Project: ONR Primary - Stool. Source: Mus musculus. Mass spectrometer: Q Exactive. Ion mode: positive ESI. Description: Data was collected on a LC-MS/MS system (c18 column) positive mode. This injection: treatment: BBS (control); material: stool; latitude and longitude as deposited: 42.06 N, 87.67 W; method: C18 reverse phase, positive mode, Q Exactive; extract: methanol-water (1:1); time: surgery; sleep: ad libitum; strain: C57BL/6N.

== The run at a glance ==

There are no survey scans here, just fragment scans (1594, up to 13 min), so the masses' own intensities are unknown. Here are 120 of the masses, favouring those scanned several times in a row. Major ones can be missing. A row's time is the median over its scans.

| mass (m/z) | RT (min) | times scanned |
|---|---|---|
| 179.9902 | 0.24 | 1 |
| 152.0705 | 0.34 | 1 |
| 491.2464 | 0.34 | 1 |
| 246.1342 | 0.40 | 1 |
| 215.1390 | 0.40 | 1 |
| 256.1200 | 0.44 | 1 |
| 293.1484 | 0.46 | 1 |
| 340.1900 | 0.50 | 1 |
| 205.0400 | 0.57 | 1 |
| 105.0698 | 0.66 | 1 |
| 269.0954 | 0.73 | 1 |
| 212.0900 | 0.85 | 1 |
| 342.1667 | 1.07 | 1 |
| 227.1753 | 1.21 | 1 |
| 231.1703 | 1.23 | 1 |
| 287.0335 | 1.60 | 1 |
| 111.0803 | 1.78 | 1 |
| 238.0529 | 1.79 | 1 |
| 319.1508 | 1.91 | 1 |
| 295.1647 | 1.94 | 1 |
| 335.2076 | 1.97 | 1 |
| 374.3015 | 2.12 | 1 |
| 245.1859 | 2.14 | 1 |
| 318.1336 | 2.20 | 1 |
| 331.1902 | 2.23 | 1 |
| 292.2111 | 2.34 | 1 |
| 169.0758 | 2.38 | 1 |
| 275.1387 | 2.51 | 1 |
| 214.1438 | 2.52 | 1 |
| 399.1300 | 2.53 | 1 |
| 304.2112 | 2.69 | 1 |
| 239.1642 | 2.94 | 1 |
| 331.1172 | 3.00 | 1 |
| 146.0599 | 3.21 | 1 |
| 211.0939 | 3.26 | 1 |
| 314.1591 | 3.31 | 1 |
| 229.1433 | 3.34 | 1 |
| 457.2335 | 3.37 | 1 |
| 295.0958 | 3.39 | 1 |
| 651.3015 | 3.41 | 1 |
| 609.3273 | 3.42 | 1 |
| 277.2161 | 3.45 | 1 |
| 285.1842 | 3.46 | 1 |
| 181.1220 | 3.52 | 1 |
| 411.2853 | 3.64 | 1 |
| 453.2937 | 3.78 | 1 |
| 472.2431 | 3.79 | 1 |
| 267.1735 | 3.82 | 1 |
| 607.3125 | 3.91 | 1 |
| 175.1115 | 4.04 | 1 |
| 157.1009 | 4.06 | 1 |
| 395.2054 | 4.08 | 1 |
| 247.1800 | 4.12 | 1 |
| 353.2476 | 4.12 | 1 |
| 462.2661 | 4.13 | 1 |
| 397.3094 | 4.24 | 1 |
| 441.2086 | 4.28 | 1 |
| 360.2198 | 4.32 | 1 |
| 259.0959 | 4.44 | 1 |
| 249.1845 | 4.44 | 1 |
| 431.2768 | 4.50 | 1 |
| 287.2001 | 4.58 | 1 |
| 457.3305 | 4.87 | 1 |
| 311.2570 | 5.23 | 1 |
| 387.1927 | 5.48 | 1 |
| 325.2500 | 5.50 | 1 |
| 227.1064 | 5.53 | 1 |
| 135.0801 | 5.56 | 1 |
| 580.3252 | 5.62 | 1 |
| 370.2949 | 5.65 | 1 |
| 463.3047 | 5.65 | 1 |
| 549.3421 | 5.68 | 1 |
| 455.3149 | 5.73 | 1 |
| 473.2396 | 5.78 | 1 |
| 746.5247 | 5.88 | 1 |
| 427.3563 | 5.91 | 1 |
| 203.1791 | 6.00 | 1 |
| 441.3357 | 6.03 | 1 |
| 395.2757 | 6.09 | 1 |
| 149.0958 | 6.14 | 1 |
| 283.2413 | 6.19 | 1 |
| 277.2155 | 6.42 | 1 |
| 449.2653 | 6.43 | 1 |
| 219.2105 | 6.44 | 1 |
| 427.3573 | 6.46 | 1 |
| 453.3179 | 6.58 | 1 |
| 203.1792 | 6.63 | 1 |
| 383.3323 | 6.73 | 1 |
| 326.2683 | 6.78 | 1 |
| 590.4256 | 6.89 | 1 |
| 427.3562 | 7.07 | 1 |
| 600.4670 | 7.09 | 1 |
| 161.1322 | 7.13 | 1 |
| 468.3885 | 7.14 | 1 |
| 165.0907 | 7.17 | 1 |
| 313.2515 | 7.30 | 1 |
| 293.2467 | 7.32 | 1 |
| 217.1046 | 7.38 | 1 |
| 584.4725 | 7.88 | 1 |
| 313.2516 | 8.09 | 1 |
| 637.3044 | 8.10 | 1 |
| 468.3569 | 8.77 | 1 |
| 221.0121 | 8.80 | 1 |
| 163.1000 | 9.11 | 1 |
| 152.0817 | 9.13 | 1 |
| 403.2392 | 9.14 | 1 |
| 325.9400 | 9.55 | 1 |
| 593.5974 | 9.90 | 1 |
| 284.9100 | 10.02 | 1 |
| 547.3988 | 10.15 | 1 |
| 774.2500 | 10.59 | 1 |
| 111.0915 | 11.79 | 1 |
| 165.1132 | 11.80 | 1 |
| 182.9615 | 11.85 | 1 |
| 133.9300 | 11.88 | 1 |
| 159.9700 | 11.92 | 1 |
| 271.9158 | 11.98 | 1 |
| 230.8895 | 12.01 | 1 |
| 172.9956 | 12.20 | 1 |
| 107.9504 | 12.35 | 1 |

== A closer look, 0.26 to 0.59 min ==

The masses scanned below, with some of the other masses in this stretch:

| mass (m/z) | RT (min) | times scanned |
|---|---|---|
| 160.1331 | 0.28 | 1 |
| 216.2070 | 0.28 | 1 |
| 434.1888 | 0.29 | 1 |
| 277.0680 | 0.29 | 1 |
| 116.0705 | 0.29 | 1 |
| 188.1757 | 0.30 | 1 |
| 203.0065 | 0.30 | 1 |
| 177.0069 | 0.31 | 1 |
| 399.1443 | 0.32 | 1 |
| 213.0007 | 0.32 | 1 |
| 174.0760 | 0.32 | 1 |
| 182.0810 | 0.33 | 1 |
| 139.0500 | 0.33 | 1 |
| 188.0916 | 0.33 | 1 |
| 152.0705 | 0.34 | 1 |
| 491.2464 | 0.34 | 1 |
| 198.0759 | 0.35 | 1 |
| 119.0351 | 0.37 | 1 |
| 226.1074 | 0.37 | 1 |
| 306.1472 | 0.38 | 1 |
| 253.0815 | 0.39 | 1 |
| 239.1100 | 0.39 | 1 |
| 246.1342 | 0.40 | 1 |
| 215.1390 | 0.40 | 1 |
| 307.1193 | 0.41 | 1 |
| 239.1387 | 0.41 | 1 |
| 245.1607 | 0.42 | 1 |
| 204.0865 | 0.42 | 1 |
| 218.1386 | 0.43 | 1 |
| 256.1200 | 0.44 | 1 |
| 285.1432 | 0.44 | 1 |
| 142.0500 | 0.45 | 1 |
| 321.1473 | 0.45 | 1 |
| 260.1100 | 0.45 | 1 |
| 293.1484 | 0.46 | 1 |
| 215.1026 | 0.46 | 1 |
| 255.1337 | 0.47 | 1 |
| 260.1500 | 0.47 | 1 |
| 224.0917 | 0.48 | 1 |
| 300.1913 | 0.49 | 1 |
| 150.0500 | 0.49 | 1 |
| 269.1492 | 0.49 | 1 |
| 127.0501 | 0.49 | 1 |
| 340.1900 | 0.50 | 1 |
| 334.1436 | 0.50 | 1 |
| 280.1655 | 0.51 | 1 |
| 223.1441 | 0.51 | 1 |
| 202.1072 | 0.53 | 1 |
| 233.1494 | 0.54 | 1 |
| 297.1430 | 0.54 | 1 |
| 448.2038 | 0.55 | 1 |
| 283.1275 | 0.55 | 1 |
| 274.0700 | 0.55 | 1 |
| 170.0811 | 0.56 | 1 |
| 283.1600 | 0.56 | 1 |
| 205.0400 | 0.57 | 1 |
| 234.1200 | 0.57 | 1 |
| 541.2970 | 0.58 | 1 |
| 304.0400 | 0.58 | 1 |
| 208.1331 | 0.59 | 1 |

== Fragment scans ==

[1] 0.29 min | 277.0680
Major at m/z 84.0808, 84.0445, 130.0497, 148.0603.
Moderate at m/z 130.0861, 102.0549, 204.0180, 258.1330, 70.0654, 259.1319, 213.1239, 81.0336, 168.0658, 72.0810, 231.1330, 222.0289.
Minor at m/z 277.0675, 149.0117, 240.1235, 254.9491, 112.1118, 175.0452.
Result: By mass alone: 130.0861 C6H12NO2+, 130.0497 C5H8NO3+, 102.0549 C4H8NO2+, 84.0808 C5H10N+, 84.0445 C4H6NO+, 81.0336 C5H5O+, 72.0810 C4H10N+, 70.0654 C4H8N+. Often a marker: 84.0808 (lysine or pipecolate immonium), 84.0445 (glutamate or glutamine fragment), 70.0654 (proline immonium); isomers are possible. Formula: undetermined. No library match.

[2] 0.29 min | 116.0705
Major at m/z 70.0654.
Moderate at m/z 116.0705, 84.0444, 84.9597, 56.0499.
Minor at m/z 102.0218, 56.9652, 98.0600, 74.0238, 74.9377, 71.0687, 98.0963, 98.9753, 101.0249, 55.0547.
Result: [M+H]+ of C5H9NO2; a weak lead is Proline, O=C(O)C1CCCN1 or something close to it. (p = 0.59). Class: Carboxylic acids and derivatives.
Ranked candidates for C5H9NO2 [M+H]+:
  43% Proline, O=C(O)C1CCCN1
  57% none of these
Peak assignments:
  56.0499: C3H6N+ loss of C2H4O2
  70.0654: C4H8N+ loss of CH2O2
  84.0444: C4H6NO+ loss of CH4O
  98.0600: C5H8NO+ loss of H2O
  116.0705: C5H10NO2+ precursor

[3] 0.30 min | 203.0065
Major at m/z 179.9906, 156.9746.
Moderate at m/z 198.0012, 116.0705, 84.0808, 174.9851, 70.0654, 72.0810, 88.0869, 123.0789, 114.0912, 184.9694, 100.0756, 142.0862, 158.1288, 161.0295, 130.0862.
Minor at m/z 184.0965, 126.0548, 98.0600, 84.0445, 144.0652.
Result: Formula: undetermined. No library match.

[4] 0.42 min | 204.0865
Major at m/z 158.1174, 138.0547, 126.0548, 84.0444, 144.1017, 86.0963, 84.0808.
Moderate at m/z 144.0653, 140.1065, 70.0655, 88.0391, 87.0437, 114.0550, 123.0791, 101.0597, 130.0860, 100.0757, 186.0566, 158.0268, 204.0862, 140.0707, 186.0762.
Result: C8H14NO5+; most likely C8H13NO5 as [M+H]+. No structure assigned. (p = 0.82).
Ranked candidates for C8H13NO5 [M+H]+:
  7% 2-(propanoylamino)pentanedioic acid, CCC(=O)NC(CCC(=O)O)C(=O)O
  4% N2-Acetyl-aminoadipate, CC(=O)NC(CCCC(=O)O)C(=O)O
  89% none of these
Peak assignments:
  70.0655: C4H8N+
  84.0444: C4H6NO+
  84.0808: C5H10N+
  86.0963: C5H12N+
  87.0437: C4H7O2+
  88.0391: C3H6NO2+
  100.0757: C5H10NO+
  101.0597: C5H9O2+
  114.0550: C5H8NO2+ loss of C3H6O3
  126.0548: C6H8NO2+ loss of C2H6O3
  130.0860: C6H12NO2+ loss of C2H2O3
  138.0547: C7H8NO2+
  140.0707: C7H10NO2+ loss of CH2O2 + H2O
  144.0653: C6H10NO3+ loss of C2H4O2
  186.0762: C8H12NO4+ loss of H2O
  204.0862: C8H14NO5+ precursor

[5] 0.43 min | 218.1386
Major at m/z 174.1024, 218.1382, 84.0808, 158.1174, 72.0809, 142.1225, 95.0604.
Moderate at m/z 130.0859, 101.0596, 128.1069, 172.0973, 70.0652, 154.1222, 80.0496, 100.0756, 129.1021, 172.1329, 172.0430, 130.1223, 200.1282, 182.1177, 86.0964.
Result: The ion is C10H20NO4+. (p = 0.99). Class: Carboxylic acids and derivatives.
Peak assignments:
  70.0652: C4H8N+
  72.0809: C4H10N+
  80.0496: C5H6N+
  84.0808: C5H10N+
  86.0964: C5H12N+
  100.0756: C5H10NO+
  101.0596: C5H9O2+
  128.1069: C7H14NO+ loss of C3H6O3
  130.0859: C6H12NO2+ loss of C4H8O2
  130.1223: C7H16NO+ loss of C3H4O3
  142.1225: C8H16NO+ loss of C2H4O3
  154.1222: C9H16NO+ loss of CH2O2 + H2O
  158.1174: C8H16NO2+ loss of C2H4O2
  172.0973: C8H14NO3+ loss of C2H6O
  172.1329: C9H18NO2+ loss of CH2O2
  182.1177: C10H16NO2+ loss of 2 H2O
  200.1282: C10H18NO3+ loss of H2O
  218.1382: C10H20NO4+ precursor

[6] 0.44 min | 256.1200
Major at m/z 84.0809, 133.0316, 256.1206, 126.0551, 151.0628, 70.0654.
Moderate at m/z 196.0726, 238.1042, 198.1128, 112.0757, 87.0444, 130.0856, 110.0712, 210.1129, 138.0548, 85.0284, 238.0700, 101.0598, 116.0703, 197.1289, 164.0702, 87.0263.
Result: By mass alone: 126.0551 C6H8NO2+, 112.0757 C6H10NO+, 110.0712 C5H8N3+, 101.0598 C5H9O2+, 87.0444 C4H7O2+, 84.0809 C5H10N+, 70.0654 C4H8N+. Often a marker: 110.0712 (histidine immonium), 84.0809 (lysine or pipecolate immonium), 70.0654 (proline immonium); isomers are possible. Candidate ion formulas, none certain: C10H15FN5O2+, score 0.11. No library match.

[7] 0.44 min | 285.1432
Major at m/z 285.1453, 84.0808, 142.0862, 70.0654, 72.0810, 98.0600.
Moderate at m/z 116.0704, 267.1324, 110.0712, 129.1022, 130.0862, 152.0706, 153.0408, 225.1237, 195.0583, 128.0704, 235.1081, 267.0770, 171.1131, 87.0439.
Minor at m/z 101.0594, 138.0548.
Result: Ion formula probably C13H21N2O5+. (p = 0.52).
Peak assignments:
  70.0654: C4H8N+
  72.0810: C4H10N+
  84.0808: C5H10N+
  87.0439: C4H7O2+
  98.0600: C5H8NO+
  101.0594: C5H9O2+
  116.0704: C5H10NO2+
  128.0704: C6H10NO2+
  129.1022: C6H13N2O+
  130.0862: C6H12NO2+
  138.0548: C7H8NO2+
  142.0862: C7H12NO2+
  152.0706: C8H10NO2+
  171.1131: C8H15N2O2+
  225.1237: C11H17N2O3+ loss of C2H4O2
  235.1081: C12H15N2O3+
  285.1453: C13H21N2O5+ precursor

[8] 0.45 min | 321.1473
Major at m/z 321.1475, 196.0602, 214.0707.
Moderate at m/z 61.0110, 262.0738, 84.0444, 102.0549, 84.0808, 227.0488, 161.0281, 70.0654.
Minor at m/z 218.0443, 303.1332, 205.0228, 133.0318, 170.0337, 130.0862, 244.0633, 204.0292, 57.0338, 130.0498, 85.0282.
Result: Losses from the precursor: C3H9N to 262.0738. By mass alone: 130.0862 C6H12NO2+, 130.0498 C5H8NO3+, 102.0549 C4H8NO2+, 85.0282 C4H5O2+, 84.0808 C5H10N+, 84.0444 C4H6NO+, 70.0654 C4H8N+, 57.0338 C3H5O+. Often a marker: 84.0808 (lysine or pipecolate immonium), 84.0444 (glutamate or glutamine fragment), 70.0654 (proline immonium); isomers are possible. Candidate ion formulas, none certain: C13H25N2O5S+, score 0.37. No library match.

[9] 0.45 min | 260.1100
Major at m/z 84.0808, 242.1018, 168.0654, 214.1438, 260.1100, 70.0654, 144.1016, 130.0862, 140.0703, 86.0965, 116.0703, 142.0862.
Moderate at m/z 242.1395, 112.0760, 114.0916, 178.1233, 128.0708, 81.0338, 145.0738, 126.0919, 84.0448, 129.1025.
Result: By mass alone: 144.1016 C7H14NO2+, 130.0862 C6H12NO2+, 116.0703 C5H10NO2+, 114.0916 C6H12NO+, 86.0965 C5H12N+, 84.0808 C5H10N+, 84.0448 C4H6NO+, 81.0338 C5H5O+, 70.0654 C4H8N+. Often a marker: 86.0965 (leucine or isoleucine immonium), 84.0808 (lysine or pipecolate immonium), 84.0448 (glutamate or glutamine fragment); isomers are possible. Formula: undetermined. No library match.

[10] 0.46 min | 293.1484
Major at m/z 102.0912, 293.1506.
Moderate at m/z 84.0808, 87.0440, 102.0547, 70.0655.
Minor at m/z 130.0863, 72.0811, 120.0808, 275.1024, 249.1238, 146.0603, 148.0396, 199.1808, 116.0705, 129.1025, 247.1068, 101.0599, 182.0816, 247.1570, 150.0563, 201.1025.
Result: The ion is C15H21N2O4+. This scan alone may not settle the call. (p = 0.93).
Peak assignments:
  70.0655: C4H8N+
  72.0811: C4H10N+
  84.0808: C5H10N+
  87.0440: C4H7O2+
  102.0547: C4H8NO2+
  102.0912: C5H12NO+
  120.0808: C8H10N+
  130.0863: C6H12NO2+
  293.1506: C15H21N2O4+ precursor

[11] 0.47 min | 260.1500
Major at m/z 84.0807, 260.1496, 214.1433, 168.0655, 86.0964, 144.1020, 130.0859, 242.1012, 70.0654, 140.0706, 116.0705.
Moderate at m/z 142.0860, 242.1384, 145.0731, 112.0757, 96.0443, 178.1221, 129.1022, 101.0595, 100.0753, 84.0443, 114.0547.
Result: Ion formula probably C12H22NO5+. (p = 0.74).
Peak assignments:
  70.0654: C4H8N+
  84.0443: C4H6NO+
  84.0807: C5H10N+
  86.0964: C5H12N+
  96.0443: C5H6NO+
  100.0753: C5H10NO+
  101.0595: C5H9O2+
  112.0757: C6H10NO+
  114.0547: C5H8NO2+
  116.0705: C5H10NO2+
  130.0859: C6H12NO2+
  140.0706: C7H10NO2+
  142.0860: C7H12NO2+
  144.1020: C7H14NO2+
  178.1221: C11H16NO+
  214.1433: C11H20NO3+ loss of CH2O2
  242.1384: C12H20NO4+ loss of H2O
  260.1496: C12H22NO5+ precursor

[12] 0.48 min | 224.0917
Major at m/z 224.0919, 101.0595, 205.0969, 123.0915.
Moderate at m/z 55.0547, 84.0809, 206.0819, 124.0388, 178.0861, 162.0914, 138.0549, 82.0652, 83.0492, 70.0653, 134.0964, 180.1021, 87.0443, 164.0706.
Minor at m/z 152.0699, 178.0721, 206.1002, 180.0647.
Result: Ion formula probably C11H14NO4+. (p = 0.53).
Ranked candidates for C11H14NO4 [M]+:
  17% O=C(O)CCCC[n+]1cccc(C(=O)O)c1 (in silico)
  83% none of these
Peak assignments:
  55.0547: C4H7+
  70.0653: C4H8N+
  82.0652: C5H8N+
  83.0492: C5H7O+
  84.0809: C5H10N+
  87.0443: C4H7O2+
  101.0595: C5H9O2+
  124.0388: C6H6NO2+
  134.0964: C9H12N+ loss of C2H2O4
  138.0549: C7H8NO2+ loss of C4H6O2
  152.0699: C8H10NO2+ loss of C3H4O2
  162.0914: C10H12NO+ loss of CH2O3
  164.0706: C9H10NO2+ loss of C2H4O2
  178.0861: C10H12NO2+ loss of CH2O2
  180.0647: C9H10NO3+ loss of C2H4O
  180.1021: C10H14NO2+ loss of CO2
  206.0819: C11H12NO3+ loss of H2O
  224.0919: C11H14NO4+ precursor

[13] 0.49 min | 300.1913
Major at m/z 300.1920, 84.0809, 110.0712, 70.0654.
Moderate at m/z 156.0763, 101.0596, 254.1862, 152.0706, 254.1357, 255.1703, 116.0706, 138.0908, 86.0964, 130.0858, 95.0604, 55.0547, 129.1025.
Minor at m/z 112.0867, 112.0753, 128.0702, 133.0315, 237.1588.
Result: Ion formula probably C14H26N3O4+. (p = 0.79).
Peak assignments:
  55.0547: C4H7+
  70.0654: C4H8N+
  84.0809: C5H10N+
  86.0964: C5H12N+
  95.0604: C5H7N2+
  101.0596: C5H9O2+
  110.0712: C5H8N3+
  112.0867: C5H10N3+
  116.0706: C5H10NO2+
  128.0702: C6H10NO2+
  129.1025: C6H13N2O+
  130.0858: C6H12NO2+
  138.0908: C8H12NO+
  152.0706: C8H10NO2+
  156.0763: C6H10N3O2+
  237.1588: C13H21N2O2+ loss of CH5NO2
  254.1862: C13H24N3O2+ loss of CH2O2
  255.1703: C13H23N2O3+ loss of CH3NO
  300.1920: C14H26N3O4+ precursor

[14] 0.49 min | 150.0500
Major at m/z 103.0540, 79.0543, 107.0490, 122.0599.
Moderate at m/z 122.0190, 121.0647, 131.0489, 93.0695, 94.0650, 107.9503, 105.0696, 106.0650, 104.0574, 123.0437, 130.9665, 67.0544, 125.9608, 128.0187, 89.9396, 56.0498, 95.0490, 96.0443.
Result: Losses from the precursor: C2H4 to 122.0190. By mass alone: 105.0696 C8H9+, 103.0540 C8H7+, 79.0543 C6H7+. Formula: undetermined. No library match.

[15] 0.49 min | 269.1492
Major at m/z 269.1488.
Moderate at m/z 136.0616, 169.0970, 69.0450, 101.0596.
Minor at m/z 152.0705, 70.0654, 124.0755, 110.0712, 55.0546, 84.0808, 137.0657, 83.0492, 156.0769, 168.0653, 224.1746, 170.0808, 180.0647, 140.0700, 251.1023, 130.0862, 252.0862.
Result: Ion formula probably C13H21N2O4+. This scan alone may not settle the call. (p = 0.78).
Peak assignments:
  55.0546: C4H7+
  69.0450: C3H5N2+
  70.0654: C4H8N+
  83.0492: C5H7O+
  84.0808: C5H10N+
  101.0596: C5H9O2+
  124.0755: C7H10NO+
  130.0862: C6H12NO2+
  140.0700: C7H10NO2+
  152.0705: C8H10NO2+
  168.0653: C8H10NO3+
  169.0970: C8H13N2O2+
  170.0808: C8H12NO3+ loss of C5H9NO
  180.0647: C9H10NO3+ loss of C4H11NO
  269.1488: C13H21N2O4+ precursor

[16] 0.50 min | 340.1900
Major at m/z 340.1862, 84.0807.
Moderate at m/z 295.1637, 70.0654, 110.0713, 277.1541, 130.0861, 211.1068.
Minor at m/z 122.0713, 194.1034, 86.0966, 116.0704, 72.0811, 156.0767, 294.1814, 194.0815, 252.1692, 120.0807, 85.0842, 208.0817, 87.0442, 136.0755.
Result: By mass alone: 136.0755 C8H10NO+, 130.0861 C6H12NO2+, 122.0713 C6H8N3+, 120.0807 C8H10N+, 116.0704 C5H10NO2+, 110.0713 C5H8N3+, 87.0442 C4H7O2+, 86.0966 C5H12N+, 84.0807 C5H10N+, 72.0811 C4H10N+, 70.0654 C4H8N+. Often a marker: 110.0713 (histidine immonium), 84.0807 (lysine or pipecolate immonium), 70.0654 (proline immonium); isomers are possible. Formula: undetermined. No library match.

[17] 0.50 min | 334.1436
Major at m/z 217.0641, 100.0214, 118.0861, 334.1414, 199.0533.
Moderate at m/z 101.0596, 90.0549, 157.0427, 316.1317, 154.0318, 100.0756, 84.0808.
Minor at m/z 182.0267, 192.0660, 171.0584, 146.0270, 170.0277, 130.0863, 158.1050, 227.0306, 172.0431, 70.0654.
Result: By mass alone: 130.0863 C6H12NO2+, 118.0861 C5H12NO2+, 101.0596 C5H9O2+, 100.0756 C5H10NO+, 90.0549 C3H8NO2+, 84.0808 C5H10N+, 70.0654 C4H8N+. Formula: undetermined. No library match.

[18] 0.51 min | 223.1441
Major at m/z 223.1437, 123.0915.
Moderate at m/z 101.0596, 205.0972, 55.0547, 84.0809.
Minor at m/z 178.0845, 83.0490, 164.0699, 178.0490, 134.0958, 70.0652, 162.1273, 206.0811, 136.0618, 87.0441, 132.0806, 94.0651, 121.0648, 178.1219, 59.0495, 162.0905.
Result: Ion formula probably C12H19N2O2+. (p = 0.64).
Peak assignments:
  55.0547: C4H7+
  70.0652: C4H8N+
  83.0490: C5H7O+
  84.0809: C5H10N+
  87.0441: C4H7O2+
  101.0596: C5H9O2+
  123.0915: C7H11N2+
  134.0958: C9H12N+ loss of C3H7NO2
  162.1273: C11H16N+ loss of CH3NO2
  164.0699: C9H10NO2+ loss of C3H9N
  223.1437: C12H19N2O2+ precursor

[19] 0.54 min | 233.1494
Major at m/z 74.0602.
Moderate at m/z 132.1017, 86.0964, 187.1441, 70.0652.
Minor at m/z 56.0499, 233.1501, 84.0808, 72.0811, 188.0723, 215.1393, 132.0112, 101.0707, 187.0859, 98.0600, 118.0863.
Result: C10H21N2O4+; most likely C10H20N2O4 as [M+H]+. No structure assigned. (p = 0.97). Class: Carboxylic acids and derivatives.
Peak assignments:
  56.0499: C3H6N+
  70.0652: C4H8N+
  72.0811: C4H10N+
  74.0602: C3H8NO+
  84.0808: C5H10N+
  86.0964: C5H12N+
  101.0707: C4H9N2O+
  132.1017: C6H14NO2+
  187.1441: C9H19N2O2+ loss of CH2O2
  215.1393: C10H19N2O3+ loss of H2O
  233.1501: C10H21N2O4+ precursor

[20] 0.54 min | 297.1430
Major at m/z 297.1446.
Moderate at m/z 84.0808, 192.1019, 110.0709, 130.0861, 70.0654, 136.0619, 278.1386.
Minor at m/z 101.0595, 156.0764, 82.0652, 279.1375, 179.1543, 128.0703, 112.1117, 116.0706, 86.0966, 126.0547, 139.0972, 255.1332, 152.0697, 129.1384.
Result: C14H21N2O5+; most likely C14H20N2O5 as [M+H]+. No structure assigned. (p = 0.90). Class: Carboxylic acids and derivatives. This scan alone may not settle the call.
Ranked candidates for C14H20N2O5 [M+H]+:
  7% CC(=O)NC(CCCCn1cc(O)c(=O)cc1C)C(=O)O (in silico)
  5% CC(=O)NC(CCCCn1ccc(=O)c(O)c1C)C(=O)O (in silico)
  4% CC(=O)NC(CCCCNCC(=O)c1ccco1)C(=O)O (in silico)
  84% none of these
Peak assignments:
  70.0654: C4H8N+
  82.0652: C5H8N+
  84.0808: C5H10N+
  86.0966: C5H12N+
  101.0595: C5H9O2+
  112.1117: C7H14N+
  116.0706: C5H10NO2+
  126.0547: C6H8NO2+
  128.0703: C6H10NO2+
  129.1384: C7H17N2+
  130.0861: C6H12NO2+
  152.0697: C8H10NO2+
  179.1543: C11H19N2+
  192.1019: C11H14NO2+
  255.1332: C12H19N2O4+ loss of C2H2O
  297.1446: C14H21N2O5+ precursor

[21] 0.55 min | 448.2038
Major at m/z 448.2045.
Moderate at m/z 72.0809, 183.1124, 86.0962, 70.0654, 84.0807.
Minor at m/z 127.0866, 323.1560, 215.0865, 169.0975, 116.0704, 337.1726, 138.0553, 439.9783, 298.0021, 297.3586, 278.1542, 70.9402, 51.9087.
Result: By mass alone: 138.0553 C7H8NO2+, 127.0866 C6H11N2O+, 116.0704 C5H10NO2+, 86.0962 C5H12N+, 84.0807 C5H10N+, 72.0809 C4H10N+, 70.0654 C4H8N+. Often a marker: 86.0962 (leucine or isoleucine immonium), 84.0807 (lysine or pipecolate immonium), 70.0654 (proline immonium); isomers are possible. Formula: undetermined. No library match.

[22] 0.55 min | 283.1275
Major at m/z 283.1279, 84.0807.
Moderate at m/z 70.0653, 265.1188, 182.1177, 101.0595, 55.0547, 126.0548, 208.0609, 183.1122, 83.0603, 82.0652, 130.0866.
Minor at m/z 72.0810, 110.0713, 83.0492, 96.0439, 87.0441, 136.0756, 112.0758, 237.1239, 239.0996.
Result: Ion formula probably C13H19N2O5+. This scan alone may not settle the call. (p = 0.85).
Peak assignments:
  55.0547: C4H7+
  70.0653: C4H8N+
  72.0810: C4H10N+
  82.0652: C5H8N+
  83.0492: C5H7O+
  83.0603: C4H7N2+
  84.0807: C5H10N+
  87.0441: C4H7O2+
  96.0439: C5H6NO+
  101.0595: C5H9O2+
  112.0758: C6H10NO+
  126.0548: C6H8NO2+
  130.0866: C6H12NO2+
  136.0756: C8H10NO+
  182.1177: C10H16NO2+
  183.1122: C9H15N2O2+
  208.0609: C10H10NO4+ loss of C3H9NO
  237.1239: C12H17N2O3+ loss of CH2O2
  265.1188: C13H17N2O4+ loss of H2O
  283.1279: C13H19N2O5+ precursor

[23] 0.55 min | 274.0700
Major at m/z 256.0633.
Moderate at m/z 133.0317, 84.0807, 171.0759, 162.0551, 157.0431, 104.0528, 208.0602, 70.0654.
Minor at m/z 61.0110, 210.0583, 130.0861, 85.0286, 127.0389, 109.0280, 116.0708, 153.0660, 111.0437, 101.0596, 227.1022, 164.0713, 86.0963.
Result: By mass alone: 171.0759 C7H11N2O3+, 130.0861 C6H12NO2+, 84.0807 C5H10N+, 70.0654 C4H8N+. Often a marker: 84.0807 (lysine or pipecolate immonium); isomers are possible. Formula: undetermined. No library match.

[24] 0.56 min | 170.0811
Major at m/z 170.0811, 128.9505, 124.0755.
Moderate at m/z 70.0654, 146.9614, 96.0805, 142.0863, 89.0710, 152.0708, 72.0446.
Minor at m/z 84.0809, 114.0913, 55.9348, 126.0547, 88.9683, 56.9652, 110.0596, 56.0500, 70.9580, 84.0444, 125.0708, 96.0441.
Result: Ion formula probably C8H12NO3+. (p = 0.71).
Peak assignments:
  56.0500: C3H6N+
  70.0654: C4H8N+
  72.0446: C3H6NO+ loss of C5H6O2
  84.0444: C4H6NO+ loss of C4H6O2
  84.0809: C5H10N+ loss of C3H2O3
  96.0441: C5H6NO+ loss of C3H6O2
  96.0805: C6H10N+ loss of C2H2O3
  110.0596: C6H8NO+ loss of C2H4O2
  114.0913: C6H12NO+ loss of C2O2
  124.0755: C7H10NO+ loss of CH2O2
  126.0547: C6H8NO2+ loss of C2H4O
  142.0863: C7H12NO2+ loss of CO
  152.0708: C8H10NO2+ loss of H2O
  170.0811: C8H12NO3+ precursor

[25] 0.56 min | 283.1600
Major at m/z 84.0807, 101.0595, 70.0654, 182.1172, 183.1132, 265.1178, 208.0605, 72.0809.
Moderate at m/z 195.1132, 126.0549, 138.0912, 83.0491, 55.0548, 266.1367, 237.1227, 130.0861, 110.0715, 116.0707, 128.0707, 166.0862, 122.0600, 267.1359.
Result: By mass alone: 138.0912 C8H12NO+, 122.0600 C7H8NO+, 116.0707 C5H10NO2+, 84.0807 C5H10N+, 83.0491 C5H7O+, 72.0809 C4H10N+, 70.0654 C4H8N+, 55.0548 C4H7+. Often a marker: 84.0807 (lysine or pipecolate immonium), 70.0654 (proline immonium); isomers are possible. Formula: undetermined. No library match.

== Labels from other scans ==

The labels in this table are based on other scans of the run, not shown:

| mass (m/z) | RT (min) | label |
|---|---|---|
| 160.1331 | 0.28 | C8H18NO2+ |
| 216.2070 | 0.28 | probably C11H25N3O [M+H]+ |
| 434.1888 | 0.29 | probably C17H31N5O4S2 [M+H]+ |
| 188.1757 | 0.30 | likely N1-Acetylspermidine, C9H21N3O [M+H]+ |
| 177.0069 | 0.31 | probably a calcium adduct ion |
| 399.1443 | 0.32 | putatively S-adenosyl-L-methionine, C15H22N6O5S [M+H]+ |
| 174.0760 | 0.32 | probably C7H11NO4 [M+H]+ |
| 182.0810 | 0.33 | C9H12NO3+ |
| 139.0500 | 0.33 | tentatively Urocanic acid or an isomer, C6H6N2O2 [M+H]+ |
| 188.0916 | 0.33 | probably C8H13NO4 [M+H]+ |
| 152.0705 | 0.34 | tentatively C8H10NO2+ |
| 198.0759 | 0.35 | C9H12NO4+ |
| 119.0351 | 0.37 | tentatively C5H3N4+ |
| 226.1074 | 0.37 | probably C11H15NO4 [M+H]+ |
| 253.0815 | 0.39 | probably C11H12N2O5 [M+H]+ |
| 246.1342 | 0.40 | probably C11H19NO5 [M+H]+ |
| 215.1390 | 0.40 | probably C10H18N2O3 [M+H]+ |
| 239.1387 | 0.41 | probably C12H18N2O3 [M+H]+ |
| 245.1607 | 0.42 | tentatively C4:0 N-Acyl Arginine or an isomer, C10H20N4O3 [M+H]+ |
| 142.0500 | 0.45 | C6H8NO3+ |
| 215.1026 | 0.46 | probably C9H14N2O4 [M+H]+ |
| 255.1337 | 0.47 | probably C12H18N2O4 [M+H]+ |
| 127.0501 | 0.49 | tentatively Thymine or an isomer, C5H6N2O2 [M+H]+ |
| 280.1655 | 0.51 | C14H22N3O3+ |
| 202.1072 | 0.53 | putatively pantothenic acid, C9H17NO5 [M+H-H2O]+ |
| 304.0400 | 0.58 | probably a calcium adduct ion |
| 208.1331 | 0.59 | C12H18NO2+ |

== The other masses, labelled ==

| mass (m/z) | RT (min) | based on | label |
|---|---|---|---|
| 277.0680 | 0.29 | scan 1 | unassigned |
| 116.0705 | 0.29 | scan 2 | tentatively Proline or an isomer, C5H9NO2 [M+H]+ |
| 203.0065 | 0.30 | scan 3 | unassigned |
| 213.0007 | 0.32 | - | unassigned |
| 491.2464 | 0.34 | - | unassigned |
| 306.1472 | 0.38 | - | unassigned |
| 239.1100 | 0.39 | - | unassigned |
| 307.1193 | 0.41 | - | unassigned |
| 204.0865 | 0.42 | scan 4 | probably C8H13NO5 [M+H]+ |
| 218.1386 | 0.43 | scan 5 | C10H20NO4+ |
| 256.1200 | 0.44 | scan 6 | unassigned |
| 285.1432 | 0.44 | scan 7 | tentatively C13H21N2O5+ |
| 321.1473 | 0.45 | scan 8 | unassigned |
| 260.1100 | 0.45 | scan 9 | unassigned |
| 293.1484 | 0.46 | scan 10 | probably C15H21N2O4+ |
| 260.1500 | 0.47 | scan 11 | tentatively C12H22NO5+ |
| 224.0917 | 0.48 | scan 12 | tentatively C11H14NO4+ |
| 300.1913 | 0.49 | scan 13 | tentatively C14H26N3O4+ |
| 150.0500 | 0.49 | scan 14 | unassigned |
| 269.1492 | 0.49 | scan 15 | tentatively C13H21N2O4+ |
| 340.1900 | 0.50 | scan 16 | unassigned |
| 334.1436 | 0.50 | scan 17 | unassigned |
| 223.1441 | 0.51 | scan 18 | tentatively C12H19N2O2+ |
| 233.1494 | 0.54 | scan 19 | probably C10H20N2O4 [M+H]+ |
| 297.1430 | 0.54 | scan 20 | probably C14H20N2O5 [M+H]+ |
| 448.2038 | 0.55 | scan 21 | unassigned |
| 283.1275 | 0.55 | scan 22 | tentatively C13H19N2O5+ |
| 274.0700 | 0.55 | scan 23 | unassigned |
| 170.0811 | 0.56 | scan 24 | tentatively C8H12NO3+ |
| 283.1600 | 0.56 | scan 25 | unassigned |
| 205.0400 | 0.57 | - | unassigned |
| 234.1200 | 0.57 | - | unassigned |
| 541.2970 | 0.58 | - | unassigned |